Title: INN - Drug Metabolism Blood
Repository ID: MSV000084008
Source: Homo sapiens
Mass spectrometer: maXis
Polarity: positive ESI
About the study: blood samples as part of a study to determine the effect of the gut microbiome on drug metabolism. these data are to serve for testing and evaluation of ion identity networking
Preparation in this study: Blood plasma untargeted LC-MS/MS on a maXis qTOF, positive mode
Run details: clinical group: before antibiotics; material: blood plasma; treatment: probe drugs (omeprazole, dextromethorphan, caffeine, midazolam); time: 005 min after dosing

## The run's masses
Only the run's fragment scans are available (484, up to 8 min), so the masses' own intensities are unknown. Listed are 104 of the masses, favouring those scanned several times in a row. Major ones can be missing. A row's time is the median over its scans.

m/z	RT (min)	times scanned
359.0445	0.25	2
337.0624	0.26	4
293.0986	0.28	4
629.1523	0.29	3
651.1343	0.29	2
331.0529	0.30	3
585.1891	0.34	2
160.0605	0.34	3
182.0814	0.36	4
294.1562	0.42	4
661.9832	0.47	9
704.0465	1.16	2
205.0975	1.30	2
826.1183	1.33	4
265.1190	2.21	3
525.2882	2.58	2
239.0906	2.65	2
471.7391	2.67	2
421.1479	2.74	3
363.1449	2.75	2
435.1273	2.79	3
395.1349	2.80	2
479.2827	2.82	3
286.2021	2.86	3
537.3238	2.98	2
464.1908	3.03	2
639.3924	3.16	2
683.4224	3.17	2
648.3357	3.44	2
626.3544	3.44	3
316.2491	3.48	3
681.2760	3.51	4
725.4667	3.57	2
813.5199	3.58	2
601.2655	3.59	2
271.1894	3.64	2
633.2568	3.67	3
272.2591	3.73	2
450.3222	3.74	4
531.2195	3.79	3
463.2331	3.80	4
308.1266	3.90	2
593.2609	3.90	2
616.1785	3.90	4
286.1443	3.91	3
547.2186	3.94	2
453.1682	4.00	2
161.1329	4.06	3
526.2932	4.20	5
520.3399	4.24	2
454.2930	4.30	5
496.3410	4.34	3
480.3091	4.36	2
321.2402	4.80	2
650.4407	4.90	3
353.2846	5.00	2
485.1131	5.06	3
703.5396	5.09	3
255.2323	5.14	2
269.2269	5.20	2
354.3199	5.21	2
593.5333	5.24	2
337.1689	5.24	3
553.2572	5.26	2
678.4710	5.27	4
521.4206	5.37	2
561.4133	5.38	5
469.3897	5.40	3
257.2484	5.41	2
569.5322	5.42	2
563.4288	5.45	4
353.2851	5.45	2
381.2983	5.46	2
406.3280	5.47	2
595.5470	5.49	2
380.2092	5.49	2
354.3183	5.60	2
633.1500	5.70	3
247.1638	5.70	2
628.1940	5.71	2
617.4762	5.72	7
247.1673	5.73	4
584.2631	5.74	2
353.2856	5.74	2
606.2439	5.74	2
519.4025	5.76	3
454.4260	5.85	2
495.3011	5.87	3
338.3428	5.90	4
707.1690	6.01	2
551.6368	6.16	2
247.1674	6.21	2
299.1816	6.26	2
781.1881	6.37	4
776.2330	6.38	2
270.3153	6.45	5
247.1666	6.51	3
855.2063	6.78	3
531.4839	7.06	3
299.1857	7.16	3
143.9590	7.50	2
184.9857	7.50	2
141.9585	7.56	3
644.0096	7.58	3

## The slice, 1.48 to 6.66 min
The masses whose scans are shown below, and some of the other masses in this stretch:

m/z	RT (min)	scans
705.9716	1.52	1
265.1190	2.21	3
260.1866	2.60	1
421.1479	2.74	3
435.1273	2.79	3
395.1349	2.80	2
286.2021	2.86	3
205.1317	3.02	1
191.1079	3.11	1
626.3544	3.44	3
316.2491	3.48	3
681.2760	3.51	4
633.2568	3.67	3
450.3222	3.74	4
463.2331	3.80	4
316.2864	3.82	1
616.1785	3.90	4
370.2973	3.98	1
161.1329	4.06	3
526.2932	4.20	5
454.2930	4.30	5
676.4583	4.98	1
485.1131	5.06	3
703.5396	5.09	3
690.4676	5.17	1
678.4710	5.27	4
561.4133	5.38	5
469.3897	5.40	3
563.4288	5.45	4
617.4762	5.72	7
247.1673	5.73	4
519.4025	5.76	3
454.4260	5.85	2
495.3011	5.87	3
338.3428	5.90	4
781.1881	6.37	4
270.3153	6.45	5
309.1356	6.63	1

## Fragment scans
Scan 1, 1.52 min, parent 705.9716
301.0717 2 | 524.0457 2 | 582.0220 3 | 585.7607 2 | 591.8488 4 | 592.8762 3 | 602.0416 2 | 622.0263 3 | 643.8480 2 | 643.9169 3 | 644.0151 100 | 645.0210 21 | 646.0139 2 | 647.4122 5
Formula only (level 4): C19H22FNO20S2, [M+K]+.

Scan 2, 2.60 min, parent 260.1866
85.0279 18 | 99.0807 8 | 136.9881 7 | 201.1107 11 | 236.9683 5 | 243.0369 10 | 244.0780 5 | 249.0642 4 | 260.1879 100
Ion formula C13H26NO4+; adduct and structure open. Estimated probability 0.95.
Fragment ions:
- 260.1879: C13H26NO4+ (precursor)
- 201.1107: C10H17O4+
- 99.0807: C6H11O+
- 85.0279: C4H5O2+

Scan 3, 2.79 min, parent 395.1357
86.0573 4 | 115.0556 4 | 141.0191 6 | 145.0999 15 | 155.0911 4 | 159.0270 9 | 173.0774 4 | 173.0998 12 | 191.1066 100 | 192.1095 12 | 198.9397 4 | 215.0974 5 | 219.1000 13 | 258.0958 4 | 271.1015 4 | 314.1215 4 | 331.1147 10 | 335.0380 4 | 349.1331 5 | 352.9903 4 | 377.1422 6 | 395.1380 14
Ion formula C19H23O9+; adduct and structure open. Estimated probability 0.92.
Fragment ions:
- 395.1380: C19H23O9+ (precursor)
- 331.1147: C18H19O6+
- 219.1000: C13H15O3+
- 191.1066: C12H15O2+
- 159.0270: C6H7O5+
- 145.0999: C11H13+
- 141.0191: C6H5O4+
- 115.0556: C9H7+
Structure candidates for C19H24O10 [M+H-H2O]+, most likely first:
- CC(Cc1ccc(C(C)C(=O)OC2OC(C(=O)O)C(O)C(O)C2O)cc1)C(=O)O 30%
- other 70%

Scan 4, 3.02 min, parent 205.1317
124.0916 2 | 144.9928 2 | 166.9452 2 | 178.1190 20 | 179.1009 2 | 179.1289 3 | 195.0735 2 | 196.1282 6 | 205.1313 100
Ion formula C10H18N2NaO+; adduct and structure open. Estimated probability 0.94.
Fragment ions:
- 205.1313: C10H18N2NaO+ (precursor)
- 178.1190: C9H17NNaO+

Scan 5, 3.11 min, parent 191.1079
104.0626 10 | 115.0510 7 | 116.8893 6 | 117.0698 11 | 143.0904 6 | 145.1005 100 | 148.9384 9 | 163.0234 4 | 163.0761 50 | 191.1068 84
Likely formula C12H14O2 ([M+H]+, ion C12H15O2+). Estimated probability 0.80.
Fragment ions:
- 191.1068: C12H15O2+ (precursor)
- 163.0761: C10H11O2+
- 145.1005: C11H13+
- 117.0698: C9H9+

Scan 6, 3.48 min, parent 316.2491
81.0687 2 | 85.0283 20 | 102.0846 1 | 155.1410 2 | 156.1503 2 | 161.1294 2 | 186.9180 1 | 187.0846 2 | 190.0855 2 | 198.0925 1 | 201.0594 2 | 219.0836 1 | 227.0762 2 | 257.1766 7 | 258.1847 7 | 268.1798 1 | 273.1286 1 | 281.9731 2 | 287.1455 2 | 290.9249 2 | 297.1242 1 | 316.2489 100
Ion formula C17H34NO4+; adduct and structure open. Estimated probability 1.00.
Fragment ions:
- 316.2489: C17H34NO4+ (precursor)
- 257.1766: C14H25O4+
- 85.0283: C4H5O2+
- 81.0687: C6H9+

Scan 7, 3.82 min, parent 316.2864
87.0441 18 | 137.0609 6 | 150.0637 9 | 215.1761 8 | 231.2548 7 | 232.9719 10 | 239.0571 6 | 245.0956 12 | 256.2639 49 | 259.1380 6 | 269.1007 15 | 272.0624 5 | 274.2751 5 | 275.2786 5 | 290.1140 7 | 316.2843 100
Neutral losses: C2H2O to 274.2751, C2H4O2 to 256.2639. Low-mass fragments fit 87.0441 C4H7O2+. No confident formula. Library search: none.

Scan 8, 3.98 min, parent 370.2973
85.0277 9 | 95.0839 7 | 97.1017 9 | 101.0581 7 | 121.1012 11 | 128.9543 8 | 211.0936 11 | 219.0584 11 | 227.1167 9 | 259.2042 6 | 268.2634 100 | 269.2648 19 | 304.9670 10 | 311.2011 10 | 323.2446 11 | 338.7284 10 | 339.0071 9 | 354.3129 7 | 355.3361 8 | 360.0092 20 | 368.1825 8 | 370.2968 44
Low-mass fragments fit 97.1017 C7H13+. Tentative formulas, best first: C21H40NO4+ 0.18. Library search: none.

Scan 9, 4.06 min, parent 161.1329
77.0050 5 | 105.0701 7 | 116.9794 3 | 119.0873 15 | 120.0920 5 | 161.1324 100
Ion formula C12H17+; adduct and structure open. Estimated probability 0.90.
Fragment ions:
- 161.1324: C12H17+ (precursor)
- 119.0873: C9H11+
- 105.0701: C8H9+

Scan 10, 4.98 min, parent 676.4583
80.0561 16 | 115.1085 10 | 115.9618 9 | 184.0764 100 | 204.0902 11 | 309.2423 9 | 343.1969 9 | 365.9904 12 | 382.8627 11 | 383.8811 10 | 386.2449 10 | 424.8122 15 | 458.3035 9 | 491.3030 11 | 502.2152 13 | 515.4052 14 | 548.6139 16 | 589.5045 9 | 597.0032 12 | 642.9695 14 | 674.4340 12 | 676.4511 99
Ion formula probably C35H67NO9P+. This scan alone may not settle the call. Estimated probability 0.72.
Fragment ions:
- 676.4511: C35H67NO9P+ (precursor)
- 458.3035: C24H45NO5P+
- 386.2449: C20H37NO4P+
- 309.2423: C19H33O3+
- 184.0764: C12H10NO+

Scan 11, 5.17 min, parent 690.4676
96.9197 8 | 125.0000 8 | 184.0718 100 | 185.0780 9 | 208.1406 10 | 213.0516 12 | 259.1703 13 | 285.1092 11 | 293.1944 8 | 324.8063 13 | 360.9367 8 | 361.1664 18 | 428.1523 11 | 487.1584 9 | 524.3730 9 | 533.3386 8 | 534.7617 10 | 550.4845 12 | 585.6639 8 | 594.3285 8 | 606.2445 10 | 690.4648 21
Tentatively the lipid PS 30:0 (C36H70NO10P, [M+H-H2O]+). This scan alone may not settle the call. Estimated probability 0.69.
Fragment ions:
- 690.4648: C36H69NO9P+ (precursor)
- 550.4845: C34H64NO4+
- 293.1944: C14H29O6+
- 259.1703: C17H23O2+
- 213.0516: C6H14O6P+
- 184.0718: C5H15NO4P+
- 125.0000: C2H6O4P+

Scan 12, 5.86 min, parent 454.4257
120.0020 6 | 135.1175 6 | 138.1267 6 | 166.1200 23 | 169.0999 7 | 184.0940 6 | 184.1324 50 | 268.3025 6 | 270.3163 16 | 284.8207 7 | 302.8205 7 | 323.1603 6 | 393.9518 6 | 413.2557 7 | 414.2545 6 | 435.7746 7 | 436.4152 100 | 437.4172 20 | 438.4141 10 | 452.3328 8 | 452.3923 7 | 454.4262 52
Ion formula C28H56NO3+; adduct and structure open. Estimated probability 0.90.
Fragment ions:
- 454.4262: C28H56NO3+ (precursor)
- 436.4152: C28H54NO2+
- 270.3163: C18H40N+
- 268.3025: C18H38N+
- 184.1324: C10H18NO2+
- 138.1267: C9H16N+
- 135.1175: C10H15+

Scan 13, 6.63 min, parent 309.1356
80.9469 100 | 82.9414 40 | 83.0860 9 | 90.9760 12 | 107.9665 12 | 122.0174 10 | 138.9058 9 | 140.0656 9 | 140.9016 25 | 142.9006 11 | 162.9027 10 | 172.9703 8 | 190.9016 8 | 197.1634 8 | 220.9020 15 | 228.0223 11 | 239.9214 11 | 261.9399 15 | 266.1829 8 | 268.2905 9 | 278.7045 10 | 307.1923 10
Low-mass fragments fit 83.0860 C6H11+. No confident formula. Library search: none.

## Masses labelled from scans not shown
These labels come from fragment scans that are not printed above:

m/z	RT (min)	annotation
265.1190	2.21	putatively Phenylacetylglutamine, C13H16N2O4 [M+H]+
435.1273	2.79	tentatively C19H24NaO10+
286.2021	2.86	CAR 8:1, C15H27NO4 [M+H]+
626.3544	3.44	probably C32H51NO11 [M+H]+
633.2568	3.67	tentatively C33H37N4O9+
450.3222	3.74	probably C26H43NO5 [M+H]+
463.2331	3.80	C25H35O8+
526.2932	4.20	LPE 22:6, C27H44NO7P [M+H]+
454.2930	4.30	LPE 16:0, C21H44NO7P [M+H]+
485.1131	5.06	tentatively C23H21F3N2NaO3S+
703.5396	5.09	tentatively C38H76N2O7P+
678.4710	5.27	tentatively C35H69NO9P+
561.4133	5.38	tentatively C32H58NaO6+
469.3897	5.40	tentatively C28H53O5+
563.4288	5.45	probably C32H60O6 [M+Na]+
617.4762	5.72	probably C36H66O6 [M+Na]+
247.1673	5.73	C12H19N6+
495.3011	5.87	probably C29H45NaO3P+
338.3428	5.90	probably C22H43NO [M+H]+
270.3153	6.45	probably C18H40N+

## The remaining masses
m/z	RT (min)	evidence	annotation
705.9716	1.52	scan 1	probably C19H22FNO20S2 [M+K]+
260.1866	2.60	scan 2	C13H26NO4+
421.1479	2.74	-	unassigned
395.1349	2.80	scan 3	C19H23O9+
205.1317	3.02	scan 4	C10H18N2NaO+
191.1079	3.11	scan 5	probably C12H14O2 [M+H]+
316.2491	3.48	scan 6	C17H34NO4+
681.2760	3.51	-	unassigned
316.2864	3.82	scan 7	unassigned
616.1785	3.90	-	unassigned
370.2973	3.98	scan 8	unassigned
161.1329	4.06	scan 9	C12H17+
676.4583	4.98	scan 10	tentatively C35H67NO9P+
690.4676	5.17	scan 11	tentatively PS 30:0, C36H70NO10P [M+H-H2O]+
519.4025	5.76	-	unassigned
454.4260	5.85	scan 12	C28H56NO3+
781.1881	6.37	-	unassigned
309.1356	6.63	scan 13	unassigned